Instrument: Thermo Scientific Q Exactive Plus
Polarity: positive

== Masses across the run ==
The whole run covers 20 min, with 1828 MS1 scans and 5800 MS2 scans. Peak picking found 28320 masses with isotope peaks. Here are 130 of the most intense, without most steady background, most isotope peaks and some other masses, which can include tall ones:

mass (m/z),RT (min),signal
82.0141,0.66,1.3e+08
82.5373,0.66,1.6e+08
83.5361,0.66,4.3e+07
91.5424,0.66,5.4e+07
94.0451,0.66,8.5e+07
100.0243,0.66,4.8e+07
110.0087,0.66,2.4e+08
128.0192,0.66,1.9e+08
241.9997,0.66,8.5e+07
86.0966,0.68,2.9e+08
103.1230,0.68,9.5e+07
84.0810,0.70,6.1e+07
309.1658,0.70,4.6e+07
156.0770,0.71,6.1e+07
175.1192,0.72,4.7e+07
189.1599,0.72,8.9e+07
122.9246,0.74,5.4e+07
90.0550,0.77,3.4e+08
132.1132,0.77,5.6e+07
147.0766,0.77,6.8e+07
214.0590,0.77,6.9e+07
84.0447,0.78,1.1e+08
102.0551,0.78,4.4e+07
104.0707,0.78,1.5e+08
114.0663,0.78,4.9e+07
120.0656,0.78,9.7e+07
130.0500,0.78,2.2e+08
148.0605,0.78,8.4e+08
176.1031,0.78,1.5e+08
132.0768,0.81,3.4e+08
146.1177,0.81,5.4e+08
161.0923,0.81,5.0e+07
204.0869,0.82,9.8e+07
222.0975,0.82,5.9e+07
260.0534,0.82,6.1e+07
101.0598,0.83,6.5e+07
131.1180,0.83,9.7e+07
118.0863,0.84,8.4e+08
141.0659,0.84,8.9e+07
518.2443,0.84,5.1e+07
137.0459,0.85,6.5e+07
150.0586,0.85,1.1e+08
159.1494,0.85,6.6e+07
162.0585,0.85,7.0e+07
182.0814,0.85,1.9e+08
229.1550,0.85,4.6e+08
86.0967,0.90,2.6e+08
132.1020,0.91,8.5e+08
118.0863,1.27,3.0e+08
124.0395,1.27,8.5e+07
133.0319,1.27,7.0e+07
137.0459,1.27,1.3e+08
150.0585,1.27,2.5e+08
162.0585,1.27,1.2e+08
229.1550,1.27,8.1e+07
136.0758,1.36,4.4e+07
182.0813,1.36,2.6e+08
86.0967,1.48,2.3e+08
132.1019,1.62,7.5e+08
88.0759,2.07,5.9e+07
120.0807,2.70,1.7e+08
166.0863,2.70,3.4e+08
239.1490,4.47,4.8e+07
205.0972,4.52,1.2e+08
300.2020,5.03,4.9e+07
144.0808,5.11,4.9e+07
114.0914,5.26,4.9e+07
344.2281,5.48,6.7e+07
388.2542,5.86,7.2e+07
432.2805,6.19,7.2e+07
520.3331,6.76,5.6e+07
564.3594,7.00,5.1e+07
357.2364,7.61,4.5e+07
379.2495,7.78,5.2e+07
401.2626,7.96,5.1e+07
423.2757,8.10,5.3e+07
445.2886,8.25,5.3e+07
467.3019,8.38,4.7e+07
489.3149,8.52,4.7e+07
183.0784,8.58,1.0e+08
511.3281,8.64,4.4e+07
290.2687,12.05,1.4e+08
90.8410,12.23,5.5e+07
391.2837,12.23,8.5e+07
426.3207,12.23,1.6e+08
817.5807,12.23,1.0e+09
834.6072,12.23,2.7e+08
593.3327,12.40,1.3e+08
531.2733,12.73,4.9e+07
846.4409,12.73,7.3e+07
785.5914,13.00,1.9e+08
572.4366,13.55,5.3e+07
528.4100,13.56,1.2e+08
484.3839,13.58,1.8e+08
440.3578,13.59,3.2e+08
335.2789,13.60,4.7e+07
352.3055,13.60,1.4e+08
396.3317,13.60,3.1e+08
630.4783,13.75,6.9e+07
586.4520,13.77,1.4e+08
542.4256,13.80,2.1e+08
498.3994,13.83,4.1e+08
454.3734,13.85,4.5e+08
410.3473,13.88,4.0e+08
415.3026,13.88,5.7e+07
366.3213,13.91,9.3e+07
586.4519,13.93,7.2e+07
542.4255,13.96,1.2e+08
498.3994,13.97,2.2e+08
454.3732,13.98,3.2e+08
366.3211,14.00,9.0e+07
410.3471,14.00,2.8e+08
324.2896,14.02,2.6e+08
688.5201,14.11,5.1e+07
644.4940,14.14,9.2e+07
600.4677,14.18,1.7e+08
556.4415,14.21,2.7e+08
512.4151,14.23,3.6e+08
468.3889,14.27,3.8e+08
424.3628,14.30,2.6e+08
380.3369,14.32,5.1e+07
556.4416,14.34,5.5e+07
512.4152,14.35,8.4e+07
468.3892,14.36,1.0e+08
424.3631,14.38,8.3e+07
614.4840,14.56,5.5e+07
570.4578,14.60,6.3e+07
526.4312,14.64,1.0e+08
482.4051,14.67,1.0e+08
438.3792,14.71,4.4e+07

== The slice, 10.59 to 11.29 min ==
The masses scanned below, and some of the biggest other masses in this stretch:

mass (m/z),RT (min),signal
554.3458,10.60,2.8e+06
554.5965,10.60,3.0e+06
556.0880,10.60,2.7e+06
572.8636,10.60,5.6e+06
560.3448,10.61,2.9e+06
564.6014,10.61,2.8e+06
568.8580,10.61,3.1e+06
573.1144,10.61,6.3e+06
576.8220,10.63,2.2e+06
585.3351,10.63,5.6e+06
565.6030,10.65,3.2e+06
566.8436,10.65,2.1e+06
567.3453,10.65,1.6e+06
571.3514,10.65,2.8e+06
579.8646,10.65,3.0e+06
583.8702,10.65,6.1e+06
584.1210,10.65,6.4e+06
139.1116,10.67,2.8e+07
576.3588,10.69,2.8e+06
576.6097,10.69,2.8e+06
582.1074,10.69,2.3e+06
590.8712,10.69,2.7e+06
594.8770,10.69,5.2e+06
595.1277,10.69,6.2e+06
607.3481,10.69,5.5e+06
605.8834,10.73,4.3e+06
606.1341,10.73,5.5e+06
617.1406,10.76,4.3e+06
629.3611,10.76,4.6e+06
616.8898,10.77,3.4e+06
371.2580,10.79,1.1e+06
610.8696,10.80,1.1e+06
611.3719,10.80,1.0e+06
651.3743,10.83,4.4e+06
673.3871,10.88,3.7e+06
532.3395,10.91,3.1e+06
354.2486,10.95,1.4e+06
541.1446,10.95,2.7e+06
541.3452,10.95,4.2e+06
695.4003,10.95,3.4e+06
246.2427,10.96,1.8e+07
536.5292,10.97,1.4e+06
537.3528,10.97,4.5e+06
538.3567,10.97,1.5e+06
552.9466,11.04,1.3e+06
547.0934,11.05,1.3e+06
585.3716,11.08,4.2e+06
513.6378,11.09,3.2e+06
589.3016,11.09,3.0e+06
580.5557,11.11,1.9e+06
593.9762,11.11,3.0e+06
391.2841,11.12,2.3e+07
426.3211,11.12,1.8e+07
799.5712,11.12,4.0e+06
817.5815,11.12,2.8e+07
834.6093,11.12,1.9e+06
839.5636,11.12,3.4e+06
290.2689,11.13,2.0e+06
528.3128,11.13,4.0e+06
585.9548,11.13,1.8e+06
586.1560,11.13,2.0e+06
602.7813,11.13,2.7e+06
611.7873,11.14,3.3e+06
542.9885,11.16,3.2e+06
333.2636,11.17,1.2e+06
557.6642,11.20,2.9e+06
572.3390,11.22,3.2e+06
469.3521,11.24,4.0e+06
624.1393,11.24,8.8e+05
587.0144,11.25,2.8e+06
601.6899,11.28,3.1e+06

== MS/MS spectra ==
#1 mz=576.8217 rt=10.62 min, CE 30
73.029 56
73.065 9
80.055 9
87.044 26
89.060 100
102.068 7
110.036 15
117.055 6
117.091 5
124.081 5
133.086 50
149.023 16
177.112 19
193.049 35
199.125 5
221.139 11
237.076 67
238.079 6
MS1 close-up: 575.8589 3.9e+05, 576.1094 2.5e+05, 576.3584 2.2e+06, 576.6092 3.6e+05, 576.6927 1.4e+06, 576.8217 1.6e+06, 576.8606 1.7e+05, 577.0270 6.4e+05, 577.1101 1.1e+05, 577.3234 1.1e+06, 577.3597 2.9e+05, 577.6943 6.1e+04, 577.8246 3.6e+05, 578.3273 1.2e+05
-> Fragments with one fitting formula: 117.055 C5H9O3+, 89.060 C4H9O2+, 87.044 C4H7O2+, 73.065 C4H9O+, 73.029 C3H5O2+. No confident formula. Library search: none. The spectrum may be mixed.

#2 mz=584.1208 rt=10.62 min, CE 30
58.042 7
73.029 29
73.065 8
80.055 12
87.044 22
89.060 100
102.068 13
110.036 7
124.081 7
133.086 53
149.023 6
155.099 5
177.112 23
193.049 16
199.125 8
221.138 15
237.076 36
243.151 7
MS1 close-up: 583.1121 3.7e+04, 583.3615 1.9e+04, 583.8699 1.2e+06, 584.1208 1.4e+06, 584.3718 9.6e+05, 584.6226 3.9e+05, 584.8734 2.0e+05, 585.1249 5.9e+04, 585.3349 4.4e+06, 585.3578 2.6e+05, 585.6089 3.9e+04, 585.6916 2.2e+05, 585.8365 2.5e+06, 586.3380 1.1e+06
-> Fragments with one fitting formula: 89.060 C4H9O2+, 87.044 C4H7O2+, 73.065 C4H9O+, 73.029 C3H5O2+. Formula candidates: C17H31NO19P+ 0.12. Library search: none. The spectrum may be mixed.

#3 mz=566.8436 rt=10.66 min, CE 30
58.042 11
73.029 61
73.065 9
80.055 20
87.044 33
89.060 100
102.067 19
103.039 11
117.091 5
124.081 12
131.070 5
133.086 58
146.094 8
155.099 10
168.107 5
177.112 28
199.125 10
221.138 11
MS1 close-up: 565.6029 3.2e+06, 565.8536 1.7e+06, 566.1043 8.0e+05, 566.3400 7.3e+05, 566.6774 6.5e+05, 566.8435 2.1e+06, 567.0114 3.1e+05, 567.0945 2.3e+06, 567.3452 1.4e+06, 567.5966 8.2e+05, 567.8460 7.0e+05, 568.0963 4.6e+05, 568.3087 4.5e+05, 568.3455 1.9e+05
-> Fragments with one fitting formula: 103.039 C4H7O3+, 89.060 C4H9O2+, 87.044 C4H7O2+, 73.065 C4H9O+, 73.029 C3H5O2+. No confident formula. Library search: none. The spectrum may be mixed.

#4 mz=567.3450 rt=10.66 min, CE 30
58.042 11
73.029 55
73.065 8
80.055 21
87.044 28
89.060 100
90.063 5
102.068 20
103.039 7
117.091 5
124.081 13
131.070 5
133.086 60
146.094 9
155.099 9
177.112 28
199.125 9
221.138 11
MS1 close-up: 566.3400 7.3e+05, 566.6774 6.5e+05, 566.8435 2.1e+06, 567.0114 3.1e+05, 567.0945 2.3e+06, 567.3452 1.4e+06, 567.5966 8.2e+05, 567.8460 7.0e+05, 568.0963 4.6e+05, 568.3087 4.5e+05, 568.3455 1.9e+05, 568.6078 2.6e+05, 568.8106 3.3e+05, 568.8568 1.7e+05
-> Fragments with one fitting formula: 103.039 C4H7O3+, 89.060 C4H9O2+, 87.044 C4H7O2+, 73.065 C4H9O+, 73.029 C3H5O2+. Formula candidates: C31H52O7P+ 0.46. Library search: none. The spectrum may be mixed.

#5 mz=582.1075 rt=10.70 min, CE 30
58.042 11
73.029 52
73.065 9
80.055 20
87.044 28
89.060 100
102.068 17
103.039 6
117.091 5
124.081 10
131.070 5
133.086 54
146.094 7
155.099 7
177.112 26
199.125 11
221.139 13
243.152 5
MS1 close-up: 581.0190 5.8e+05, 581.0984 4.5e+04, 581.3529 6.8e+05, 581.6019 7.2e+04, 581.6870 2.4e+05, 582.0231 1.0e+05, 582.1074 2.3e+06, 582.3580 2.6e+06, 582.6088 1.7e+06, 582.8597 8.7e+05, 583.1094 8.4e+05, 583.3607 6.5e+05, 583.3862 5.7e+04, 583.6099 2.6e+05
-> Fragments with one fitting formula: 131.070 C6H11O3+, 117.091 C6H13O2+, 103.039 C4H7O3+, 89.060 C4H9O2+, 87.044 C4H7O2+, 73.065 C4H9O+, 73.029 C3H5O2+. Formula candidates: C17H29NO19P+ 0.15. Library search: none. The spectrum may be mixed.

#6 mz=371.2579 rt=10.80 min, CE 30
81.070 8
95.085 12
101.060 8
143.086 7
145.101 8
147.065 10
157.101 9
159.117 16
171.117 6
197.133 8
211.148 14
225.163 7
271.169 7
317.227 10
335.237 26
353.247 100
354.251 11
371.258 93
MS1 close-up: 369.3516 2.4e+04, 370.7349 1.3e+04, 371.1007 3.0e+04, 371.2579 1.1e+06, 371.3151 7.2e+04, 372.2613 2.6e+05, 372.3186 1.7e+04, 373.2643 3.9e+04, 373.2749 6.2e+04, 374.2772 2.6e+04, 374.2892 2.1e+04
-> The ion is C24H35O3+. Confidence 1.00.
Peak assignments: 371.258: C24H35O3+ precursor; 353.247: C24H33O2+ loss of H2O; 335.237: C24H31O+ loss of 2 H2O; 317.227: C24H29+ loss of 3 H2O; 271.169: C18H23O2+; 225.163: C17H21+; 211.148: C16H19+; 197.133: C15H17+; 171.117: C13H15+; 159.117: C12H15+; 157.101: C12H13+; 145.101: C11H13+; 143.086: C11H11+; 101.060: C5H9O2+; 95.085: C7H11+; 81.070: C6H9+

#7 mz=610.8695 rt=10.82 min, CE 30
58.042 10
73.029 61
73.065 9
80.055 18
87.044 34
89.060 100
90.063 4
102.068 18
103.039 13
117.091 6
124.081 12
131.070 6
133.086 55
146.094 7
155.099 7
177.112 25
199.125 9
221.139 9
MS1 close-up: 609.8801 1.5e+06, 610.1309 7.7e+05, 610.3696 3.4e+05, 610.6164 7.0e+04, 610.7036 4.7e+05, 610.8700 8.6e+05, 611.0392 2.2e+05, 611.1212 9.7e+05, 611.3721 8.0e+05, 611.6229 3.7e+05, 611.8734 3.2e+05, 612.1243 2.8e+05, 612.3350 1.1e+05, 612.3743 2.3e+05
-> Fragments with one fitting formula: 131.070 C6H11O3+, 117.091 C6H13O2+, 103.039 C4H7O3+, 89.060 C4H9O2+, 87.044 C4H7O2+, 73.065 C4H9O+, 73.029 C3H5O2+. No confident formula. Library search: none. The spectrum may be mixed.

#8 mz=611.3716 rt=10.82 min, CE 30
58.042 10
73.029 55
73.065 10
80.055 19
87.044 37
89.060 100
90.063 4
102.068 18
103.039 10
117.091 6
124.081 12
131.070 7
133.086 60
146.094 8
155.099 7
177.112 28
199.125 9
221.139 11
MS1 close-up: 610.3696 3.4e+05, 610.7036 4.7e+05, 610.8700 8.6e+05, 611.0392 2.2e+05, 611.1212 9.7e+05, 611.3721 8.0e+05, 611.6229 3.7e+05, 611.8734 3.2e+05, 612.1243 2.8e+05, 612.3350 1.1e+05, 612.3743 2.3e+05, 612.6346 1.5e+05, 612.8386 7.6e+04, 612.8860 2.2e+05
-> Formula candidates: C33H56O8P+ 0.51. Top candidate: [M+H]+ of C33H55O8P. Under C33H56O8P+: fragments: 131.070 C6H11O3+, 117.091 C6H13O2+, 103.039 C4H7O3+, 87.044 C4H7O2+, 73.065 C4H9O+, 73.029 C3H5O2+. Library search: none. The spectrum may be mixed.

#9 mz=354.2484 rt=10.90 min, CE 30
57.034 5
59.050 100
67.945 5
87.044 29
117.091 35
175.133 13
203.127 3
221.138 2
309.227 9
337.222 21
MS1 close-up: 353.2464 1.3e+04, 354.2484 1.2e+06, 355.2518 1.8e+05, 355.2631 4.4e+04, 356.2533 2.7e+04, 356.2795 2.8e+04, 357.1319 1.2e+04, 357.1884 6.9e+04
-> Likely formula C16H32O7 ([M+NH4]+, ion C16H36NO7+). Confidence 0.99.
Peak assignments: 337.222: C16H33O7+ loss of NH3; 309.227: C15H33O6+ loss of CH3NO; 175.133: C9H19O3+; 117.091: C6H13O2+; 87.044: C4H7O2+; 59.050: C3H7O+; 57.034: C3H5O+
Chance of each structure for C16H32O7 [M+NH4]+: CC(O)COC(C)COC(C)COC(C)COC(C)COC=O (in silico) 0.11; CC(COC(C)COC(C)COC(C)COC(C)CO)OC=O (in silico) 0.05; something else 0.84

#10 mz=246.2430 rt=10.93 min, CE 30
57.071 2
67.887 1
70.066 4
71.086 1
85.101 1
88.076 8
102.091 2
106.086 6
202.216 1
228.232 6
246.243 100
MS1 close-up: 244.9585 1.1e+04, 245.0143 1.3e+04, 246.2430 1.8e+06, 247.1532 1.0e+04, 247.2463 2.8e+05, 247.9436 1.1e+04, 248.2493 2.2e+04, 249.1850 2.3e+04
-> The ion is C14H32NO2+. Confidence 1.00.
Peak assignments: 246.243: C14H32NO2+ precursor; 228.232: C14H30NO+ loss of H2O; 202.216: C12H28NO+ loss of C2H4O; 85.101: C6H13+; 71.086: C5H11+; 57.071: C4H9+

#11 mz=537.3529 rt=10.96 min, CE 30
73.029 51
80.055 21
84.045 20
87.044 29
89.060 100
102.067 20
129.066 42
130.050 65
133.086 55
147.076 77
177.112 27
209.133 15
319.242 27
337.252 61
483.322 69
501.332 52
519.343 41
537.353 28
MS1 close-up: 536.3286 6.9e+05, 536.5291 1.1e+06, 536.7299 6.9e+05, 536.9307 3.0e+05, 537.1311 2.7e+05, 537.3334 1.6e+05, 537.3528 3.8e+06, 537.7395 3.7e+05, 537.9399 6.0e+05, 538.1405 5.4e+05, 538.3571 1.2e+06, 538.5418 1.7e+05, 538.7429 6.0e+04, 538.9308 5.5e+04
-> [M+H]+ of C29H48N2O7; a weak lead is Gln-CA, CC(CCC(=O)NC(CCC(N)=O)C(=O)O)C1CCC2C3C(O)CC4CC(O)CCC4(C)C3CC(O)C12C or something close to it. Confidence 0.69. Class: Steroids and steroid derivatives.
Peak assignments: 537.353: C29H49N2O7+ precursor; 519.343: C29H47N2O6+ loss of H2O; 501.332: C29H45N2O5+ loss of 2 H2O; 483.322: C29H43N2O4+ loss of 3 H2O; 209.133: C16H17+; 147.076: C5H11N2O3+; 130.050: C5H8NO3+; 129.066: C5H9N2O2+; 87.044: C4H7O2+; 84.045: C4H6NO+; 73.029: C3H5O2+
Chance of each structure for C29H48N2O7 [M+H]+: Gln-CA, CC(CCC(=O)NC(CCC(N)=O)C(=O)O)C1CCC2C3C(O)CC4CC(O)CCC4(C)C3CC(O)C12C 0.11; something else 0.89

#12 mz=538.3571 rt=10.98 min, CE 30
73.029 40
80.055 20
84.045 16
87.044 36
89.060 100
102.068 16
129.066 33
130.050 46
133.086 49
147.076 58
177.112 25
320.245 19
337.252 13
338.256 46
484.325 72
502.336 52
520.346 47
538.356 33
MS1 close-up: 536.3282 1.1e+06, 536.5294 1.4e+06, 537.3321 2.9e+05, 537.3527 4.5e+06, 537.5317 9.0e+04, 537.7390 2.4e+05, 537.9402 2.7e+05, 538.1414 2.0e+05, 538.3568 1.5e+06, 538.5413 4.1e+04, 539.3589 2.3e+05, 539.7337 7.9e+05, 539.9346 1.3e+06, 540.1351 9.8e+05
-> [M+H]+ of C29H48N2O7; a weak lead is Gln-CA, CC(CCC(=O)NC(CCC(N)=O)C(=O)O)C1CCC2C3C(O)CC4CC(O)CCC4(C)C3CC(O)C12C or something close to it. The selected precursor is its M+1 isotope peak. Confidence 0.66.

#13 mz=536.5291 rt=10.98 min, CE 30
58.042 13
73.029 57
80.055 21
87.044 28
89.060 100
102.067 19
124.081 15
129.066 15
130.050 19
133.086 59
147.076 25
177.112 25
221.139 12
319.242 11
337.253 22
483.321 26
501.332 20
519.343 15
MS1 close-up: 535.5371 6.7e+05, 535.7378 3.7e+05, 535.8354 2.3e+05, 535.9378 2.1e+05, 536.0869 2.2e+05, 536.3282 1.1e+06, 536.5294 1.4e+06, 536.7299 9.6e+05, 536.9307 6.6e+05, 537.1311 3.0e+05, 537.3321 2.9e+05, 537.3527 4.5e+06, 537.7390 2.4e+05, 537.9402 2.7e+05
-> Fragments with one fitting formula: 147.076 C5H11N2O3+, 130.050 C5H8NO3+, 129.066 C5H9N2O2+, 89.060 C4H9O2+, 87.044 C4H7O2+, 73.029 C3H5O2+. No confident formula. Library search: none. The spectrum may be mixed.

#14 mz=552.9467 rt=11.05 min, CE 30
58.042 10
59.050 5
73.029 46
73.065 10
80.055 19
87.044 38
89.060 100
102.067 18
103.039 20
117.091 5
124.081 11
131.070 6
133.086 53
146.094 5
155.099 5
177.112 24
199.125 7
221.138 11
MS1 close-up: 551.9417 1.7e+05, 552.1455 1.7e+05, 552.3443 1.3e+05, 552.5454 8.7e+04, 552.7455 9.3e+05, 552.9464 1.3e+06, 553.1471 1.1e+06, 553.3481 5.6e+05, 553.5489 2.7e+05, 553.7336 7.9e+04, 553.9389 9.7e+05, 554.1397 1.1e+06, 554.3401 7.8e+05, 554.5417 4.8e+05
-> Fragments with one fitting formula: 103.039 C4H7O3+, 89.060 C4H9O2+, 87.044 C4H7O2+, 73.065 C4H9O+, 73.029 C3H5O2+, 59.050 C3H7O+. No confident formula. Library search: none. The spectrum may be mixed.

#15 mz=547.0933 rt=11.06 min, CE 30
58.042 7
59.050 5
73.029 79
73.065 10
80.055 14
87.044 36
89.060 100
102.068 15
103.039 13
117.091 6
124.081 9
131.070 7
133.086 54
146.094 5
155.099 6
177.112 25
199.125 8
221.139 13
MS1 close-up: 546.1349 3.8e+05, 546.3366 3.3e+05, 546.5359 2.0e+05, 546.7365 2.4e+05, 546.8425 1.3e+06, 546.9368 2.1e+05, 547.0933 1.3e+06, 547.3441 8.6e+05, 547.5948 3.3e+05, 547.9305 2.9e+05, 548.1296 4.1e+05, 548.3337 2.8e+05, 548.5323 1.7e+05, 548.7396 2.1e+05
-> Fragments with one fitting formula: 117.091 C6H13O2+, 103.039 C4H7O3+, 89.060 C4H9O2+, 87.044 C4H7O2+, 73.065 C4H9O+, 73.029 C3H5O2+. No confident formula. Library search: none. The spectrum may be mixed.

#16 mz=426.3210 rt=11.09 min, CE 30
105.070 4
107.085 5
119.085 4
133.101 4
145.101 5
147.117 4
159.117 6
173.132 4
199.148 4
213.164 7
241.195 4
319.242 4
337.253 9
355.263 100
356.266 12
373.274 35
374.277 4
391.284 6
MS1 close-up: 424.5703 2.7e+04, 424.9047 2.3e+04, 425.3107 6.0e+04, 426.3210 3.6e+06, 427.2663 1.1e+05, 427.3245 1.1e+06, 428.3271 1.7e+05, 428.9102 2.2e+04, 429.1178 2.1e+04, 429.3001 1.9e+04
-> C24H40O5, seen as [M+NH4]+. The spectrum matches cholic acid, CC(CCC(=O)O)C1CCC2C3C(O)CC4CC(O)CCC4(C)C3CC(O)C12C (MSI level 2). Stereochemistry is not determined.
Peak assignments: 373.274: C24H37O3+ loss of 2 H2O + NH3; 355.263: C24H35O2+; 337.253: C24H33O+; 213.164: C16H21+; 199.148: C15H19+; 173.132: C13H17+; 159.117: C12H15+; 147.117: C11H15+; 145.101: C11H13+; 119.085: C9H11+; 107.085: C8H11+; 105.070: C8H9+

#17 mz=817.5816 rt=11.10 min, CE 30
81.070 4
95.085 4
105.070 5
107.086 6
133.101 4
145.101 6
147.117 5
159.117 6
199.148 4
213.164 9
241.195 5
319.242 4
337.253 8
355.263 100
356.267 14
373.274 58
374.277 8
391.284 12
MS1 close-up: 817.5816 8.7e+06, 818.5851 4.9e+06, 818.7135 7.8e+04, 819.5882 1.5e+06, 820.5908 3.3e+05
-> Appears at about the same time as scan 16, and together they fit one molecule, C24H40O5, as [M+NH4]+ there and [2M+H]+ here. The ion is then C48H81O10+.
Peak assignments: 391.284: C24H39O4+; 373.274: C24H37O3+; 355.263: C24H35O2+; 337.253: C24H33O+; 319.242: C24H31+; 241.195: C18H25+; 213.164: C16H21+; 199.148: C15H19+; 159.117: C12H15+; 147.117: C11H15+; 145.101: C11H13+; 107.086: C8H11+; 105.070: C8H9+; 95.085: C7H11+; 81.070: C6H9+

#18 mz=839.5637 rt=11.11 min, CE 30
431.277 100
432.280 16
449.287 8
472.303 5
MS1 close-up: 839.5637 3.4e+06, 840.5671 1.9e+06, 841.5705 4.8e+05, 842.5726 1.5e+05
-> Appears at about the same time as scan 16, and together they fit one molecule, C24H40O5, as [M+NH4]+ there and [2M+Na]+ here. That would make the ion C48H80NaO10+.
Peak assignments: 449.287: C24H42NaO6+; 431.277: C24H40NaO5+

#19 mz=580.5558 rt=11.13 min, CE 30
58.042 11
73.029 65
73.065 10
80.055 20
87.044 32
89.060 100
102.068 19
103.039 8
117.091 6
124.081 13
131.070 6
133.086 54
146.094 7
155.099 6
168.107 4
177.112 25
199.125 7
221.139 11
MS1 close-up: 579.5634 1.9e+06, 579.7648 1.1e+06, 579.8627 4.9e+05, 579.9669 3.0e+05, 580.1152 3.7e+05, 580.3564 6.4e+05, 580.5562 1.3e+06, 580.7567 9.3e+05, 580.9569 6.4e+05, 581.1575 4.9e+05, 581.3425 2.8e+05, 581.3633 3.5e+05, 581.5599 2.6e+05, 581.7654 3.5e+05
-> Fragments with one fitting formula: 131.070 C6H11O3+, 117.091 C6H13O2+, 103.039 C4H7O3+, 89.060 C4H9O2+, 87.044 C4H7O2+, 73.065 C4H9O+, 73.029 C3H5O2+. No confident formula. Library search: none. The spectrum may be mixed.

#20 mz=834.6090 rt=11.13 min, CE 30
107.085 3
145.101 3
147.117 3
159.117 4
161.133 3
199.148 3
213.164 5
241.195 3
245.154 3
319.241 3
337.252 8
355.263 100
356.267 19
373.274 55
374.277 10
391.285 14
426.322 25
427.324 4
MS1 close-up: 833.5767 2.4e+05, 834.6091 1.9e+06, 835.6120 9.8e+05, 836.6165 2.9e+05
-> Comes out with scan 16, and together they fit one molecule, C24H40O5, as [M+NH4]+ there and [2M+NH4]+ here. That would make the ion C48H84NO10+.
Peak assignments: 426.322: C24H44NO5+; 391.285: C24H39O4+; 373.274: C24H37O3+; 355.263: C24H35O2+; 337.252: C24H33O+; 213.164: C16H21+

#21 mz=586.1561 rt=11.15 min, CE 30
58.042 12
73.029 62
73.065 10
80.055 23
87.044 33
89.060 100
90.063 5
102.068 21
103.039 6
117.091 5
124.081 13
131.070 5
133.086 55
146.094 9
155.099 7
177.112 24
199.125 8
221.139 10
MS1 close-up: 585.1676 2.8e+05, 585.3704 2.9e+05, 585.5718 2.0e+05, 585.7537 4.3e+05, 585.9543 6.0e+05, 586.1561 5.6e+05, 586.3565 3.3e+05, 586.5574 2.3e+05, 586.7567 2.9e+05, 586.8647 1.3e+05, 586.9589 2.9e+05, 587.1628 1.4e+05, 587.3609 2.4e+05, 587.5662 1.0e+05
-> Fragments with one fitting formula: 117.091 C6H13O2+, 103.039 C4H7O3+, 89.060 C4H9O2+, 87.044 C4H7O2+, 73.065 C4H9O+, 73.029 C3H5O2+. No confident formula. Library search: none. The spectrum may be mixed.

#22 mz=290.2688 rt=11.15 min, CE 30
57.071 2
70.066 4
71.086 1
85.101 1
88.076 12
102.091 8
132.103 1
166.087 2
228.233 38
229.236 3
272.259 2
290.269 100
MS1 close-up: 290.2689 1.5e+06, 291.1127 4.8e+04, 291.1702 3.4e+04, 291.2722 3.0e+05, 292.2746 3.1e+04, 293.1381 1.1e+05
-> The ion is C16H36NO3+. Confidence 0.99.
Peak assignments: 290.269: C16H36NO3+ precursor; 272.259: C16H34NO2+ loss of H2O; 228.233: C14H30NO+ loss of C2H6O2; 102.091: C5H12NO+; 88.076: C4H10NO+; 70.066: C4H8N+; 57.071: C4H9+

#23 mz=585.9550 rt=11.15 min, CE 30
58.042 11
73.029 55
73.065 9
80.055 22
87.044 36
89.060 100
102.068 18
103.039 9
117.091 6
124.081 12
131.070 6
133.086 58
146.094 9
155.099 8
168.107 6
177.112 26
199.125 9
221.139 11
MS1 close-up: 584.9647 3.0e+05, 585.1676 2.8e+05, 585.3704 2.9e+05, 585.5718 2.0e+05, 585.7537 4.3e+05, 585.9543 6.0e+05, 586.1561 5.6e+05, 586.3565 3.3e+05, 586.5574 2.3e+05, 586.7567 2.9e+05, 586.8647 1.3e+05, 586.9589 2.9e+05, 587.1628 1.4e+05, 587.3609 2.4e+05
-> Fragments with one fitting formula: 117.091 C6H13O2+, 103.039 C4H7O3+, 89.060 C4H9O2+, 87.044 C4H7O2+, 73.065 C4H9O+, 73.029 C3H5O2+. No confident formula. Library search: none. The spectrum may be mixed.

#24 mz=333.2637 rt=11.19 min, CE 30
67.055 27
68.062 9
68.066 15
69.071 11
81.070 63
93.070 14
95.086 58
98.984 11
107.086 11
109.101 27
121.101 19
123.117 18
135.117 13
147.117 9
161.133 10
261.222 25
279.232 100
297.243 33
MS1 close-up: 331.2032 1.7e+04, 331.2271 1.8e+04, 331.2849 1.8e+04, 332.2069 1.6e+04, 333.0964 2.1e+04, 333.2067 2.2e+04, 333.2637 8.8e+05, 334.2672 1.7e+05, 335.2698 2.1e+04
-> Likely formula C18H36O5 ([M+H]+, ion C18H37O5+). Confidence 0.97. Class: Fatty Acyls.
Peak assignments: 297.243: C18H33O3+ loss of 2 H2O; 279.232: C18H31O2+ loss of 3 H2O; 261.222: C18H29O+; 161.133: C12H17+; 147.117: C11H15+; 135.117: C10H15+; 123.117: C9H15+; 121.101: C9H13+; 109.101: C8H13+; 107.086: C8H11+; 95.086: C7H11+; 93.070: C7H9+; 81.070: C6H9+; 69.071: C5H9+; 67.055: C5H7+

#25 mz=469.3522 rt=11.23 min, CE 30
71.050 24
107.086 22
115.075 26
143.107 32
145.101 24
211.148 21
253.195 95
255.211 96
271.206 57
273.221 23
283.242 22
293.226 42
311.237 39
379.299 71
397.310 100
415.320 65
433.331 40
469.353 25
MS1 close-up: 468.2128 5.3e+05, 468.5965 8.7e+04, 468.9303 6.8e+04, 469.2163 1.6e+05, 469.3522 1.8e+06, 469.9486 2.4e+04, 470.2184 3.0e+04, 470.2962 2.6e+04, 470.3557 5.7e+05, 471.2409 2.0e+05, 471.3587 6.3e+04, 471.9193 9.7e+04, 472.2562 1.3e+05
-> Likely formula C27H48O6 ([M+H]+, ion C27H49O6+). Confidence 0.92.
Peak assignments: 469.353: C27H49O6+ precursor; 433.331: C27H45O4+ loss of 2 H2O; 415.320: C27H43O3+ loss of 3 H2O; 397.310: C27H41O2+; 379.299: C27H39O+; 255.211: C19H27+; 253.195: C19H25+; 211.148: C16H19+; 145.101: C11H13+; 143.107: C8H15O2+; 115.075: C6H11O2+; 107.086: C8H11+; 71.050: C4H7O+

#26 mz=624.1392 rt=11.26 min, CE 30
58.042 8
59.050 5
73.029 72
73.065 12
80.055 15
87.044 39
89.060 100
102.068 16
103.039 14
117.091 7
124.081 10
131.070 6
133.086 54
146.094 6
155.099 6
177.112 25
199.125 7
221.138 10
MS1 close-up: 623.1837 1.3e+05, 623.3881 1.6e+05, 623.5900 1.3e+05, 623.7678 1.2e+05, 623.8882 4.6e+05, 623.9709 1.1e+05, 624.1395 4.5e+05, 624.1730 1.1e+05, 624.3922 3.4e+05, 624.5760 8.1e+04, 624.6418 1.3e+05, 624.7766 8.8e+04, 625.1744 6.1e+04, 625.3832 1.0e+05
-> Fragments with one fitting formula: 131.070 C6H11O3+, 117.091 C6H13O2+, 103.039 C4H7O3+, 89.060 C4H9O2+, 87.044 C4H7O2+, 73.065 C4H9O+, 73.029 C3H5O2+, 59.050 C3H7O+. No confident formula. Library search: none. The spectrum may be mixed.

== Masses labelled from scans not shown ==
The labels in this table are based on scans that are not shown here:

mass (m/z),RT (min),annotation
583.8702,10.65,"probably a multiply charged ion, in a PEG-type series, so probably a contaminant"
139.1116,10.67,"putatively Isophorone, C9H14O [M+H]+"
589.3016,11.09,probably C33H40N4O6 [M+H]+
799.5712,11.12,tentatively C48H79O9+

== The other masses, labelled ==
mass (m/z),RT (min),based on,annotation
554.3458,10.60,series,"likely a PEG-type polymer or detergent, one of a series 44.026 Da apart in neutral mass"
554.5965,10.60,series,"likely a PEG-type polymer or detergent, one of a series 44.026 Da apart in neutral mass"
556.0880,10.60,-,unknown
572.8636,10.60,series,"likely a PEG-type polymer or detergent, one of a series 44.026 Da apart in neutral mass"
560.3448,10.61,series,"likely a PEG-type polymer or detergent, one of a series 44.026 Da apart in neutral mass"
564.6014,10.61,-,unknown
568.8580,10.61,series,"likely a PEG-type polymer or detergent, one of a series 44.026 Da apart in neutral mass"
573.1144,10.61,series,"likely a PEG-type polymer or detergent, one of a series 44.026 Da apart in neutral mass"
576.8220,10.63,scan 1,unknown
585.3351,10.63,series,"likely a PEG-type polymer or detergent, one of a series 44.026 Da apart in neutral mass"
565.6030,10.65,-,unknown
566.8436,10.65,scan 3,unknown
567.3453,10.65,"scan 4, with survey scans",probably an isotope peak of 566.8436
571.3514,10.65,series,"likely a PEG-type polymer or detergent, one of a series 44.026 Da apart in neutral mass"
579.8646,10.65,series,"likely a PEG-type polymer or detergent, one of a series 44.026 Da apart in neutral mass"
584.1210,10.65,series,"likely a PEG-type polymer or detergent, one of a series 44.026 Da apart in neutral mass"
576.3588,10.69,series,"likely a PEG-type polymer or detergent, one of a series 44.026 Da apart in neutral mass"
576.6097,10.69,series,"likely a PEG-type polymer or detergent, one of a series 44.026 Da apart in neutral mass"
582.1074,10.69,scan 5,unknown
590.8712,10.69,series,"likely a PEG-type polymer or detergent, one of a series 44.026 Da apart in neutral mass"
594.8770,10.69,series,"likely a PEG-type polymer or detergent, one of a series 44.026 Da apart in neutral mass"
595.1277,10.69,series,"likely a PEG-type polymer or detergent, one of a series 44.026 Da apart in neutral mass"
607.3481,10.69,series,"likely a PEG-type polymer or detergent, one of a series 44.026 Da apart in neutral mass"
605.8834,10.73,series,"likely a PEG-type polymer or detergent, one of a series 44.026 Da apart in neutral mass"
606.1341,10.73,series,"likely a PEG-type polymer or detergent, one of a series 44.026 Da apart in neutral mass"
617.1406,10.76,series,"likely a PEG-type polymer or detergent, one of a series 44.026 Da apart in neutral mass"
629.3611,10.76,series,"likely a PEG-type polymer or detergent, one of a series 44.026 Da apart in neutral mass"
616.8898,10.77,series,"likely a PEG-type polymer or detergent, one of a series 44.026 Da apart in neutral mass"
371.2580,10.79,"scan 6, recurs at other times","C24H35O3+ (perhaps background, or a peak's tail)"
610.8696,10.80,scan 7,unknown
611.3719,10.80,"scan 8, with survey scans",probably an isotope peak of 610.8696
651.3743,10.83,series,"likely a PEG-type polymer or detergent, one of a series 44.026 Da apart in neutral mass"
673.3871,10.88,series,"likely a PEG-type polymer or detergent, one of a series 44.026 Da apart in neutral mass"
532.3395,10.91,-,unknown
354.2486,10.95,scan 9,probably C16H32O7 [M+NH4]+
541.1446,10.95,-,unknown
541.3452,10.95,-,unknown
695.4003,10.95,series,"likely a PEG-type polymer or detergent, one of a series 44.026 Da apart in neutral mass"
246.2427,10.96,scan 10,C14H32NO2+
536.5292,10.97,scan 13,unknown
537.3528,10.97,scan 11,"tentatively Gln-CA or an isomer, C29H48N2O7 [M+H]+"
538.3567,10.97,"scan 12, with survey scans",probably an isotope peak of 537.3528
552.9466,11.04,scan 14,unknown
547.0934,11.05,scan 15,unknown
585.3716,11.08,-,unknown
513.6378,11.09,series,"likely a PEG-type polymer or detergent, one of a series 44.026 Da apart in neutral mass"
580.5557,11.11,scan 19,unknown
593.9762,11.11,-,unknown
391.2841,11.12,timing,probably [M+H-H2O]+ of the molecule that gives 426.3211 (putatively cholic acid)
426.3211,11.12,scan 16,"putatively cholic acid, C24H40O5 [M+NH4]+"
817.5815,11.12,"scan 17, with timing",probably [2M+H]+ of the molecule that gives 426.3211 (putatively cholic acid)
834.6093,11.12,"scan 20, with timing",probably [2M+NH4]+ of the molecule that gives 426.3211 (putatively cholic acid)
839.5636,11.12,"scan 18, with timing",probably [2M+Na]+ of the molecule that gives 426.3211 (putatively cholic acid)
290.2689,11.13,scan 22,C16H36NO3+
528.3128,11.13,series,"likely a PEG-type polymer or detergent, one of a series 44.026 Da apart in neutral mass"
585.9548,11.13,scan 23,unknown
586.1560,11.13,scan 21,unknown
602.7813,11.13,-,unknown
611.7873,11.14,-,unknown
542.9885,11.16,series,"likely a PEG-type polymer or detergent, one of a series 44.026 Da apart in neutral mass"
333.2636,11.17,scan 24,probably C18H36O5 [M+H]+
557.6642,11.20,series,"likely a PEG-type polymer or detergent, one of a series 44.026 Da apart in neutral mass"
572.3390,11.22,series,"likely a PEG-type polymer or detergent, one of a series 44.026 Da apart in neutral mass"
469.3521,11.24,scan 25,probably C27H48O6 [M+H]+
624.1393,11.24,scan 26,unknown
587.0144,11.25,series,"likely a PEG-type polymer or detergent, one of a series 44.026 Da apart in neutral mass"
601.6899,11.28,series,"likely a PEG-type polymer or detergent, one of a series 44.026 Da apart in neutral mass"

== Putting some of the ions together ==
- At 11.12 min, 5 masses probably come from one molecule, putatively cholic acid (C24H40O5): 426.3211 [M+NH4]+, 391.2841 [M+H-H2O]+, 817.5815 [2M+H]+, 839.5636 [2M+Na]+ and 834.6093 [2M+NH4]+.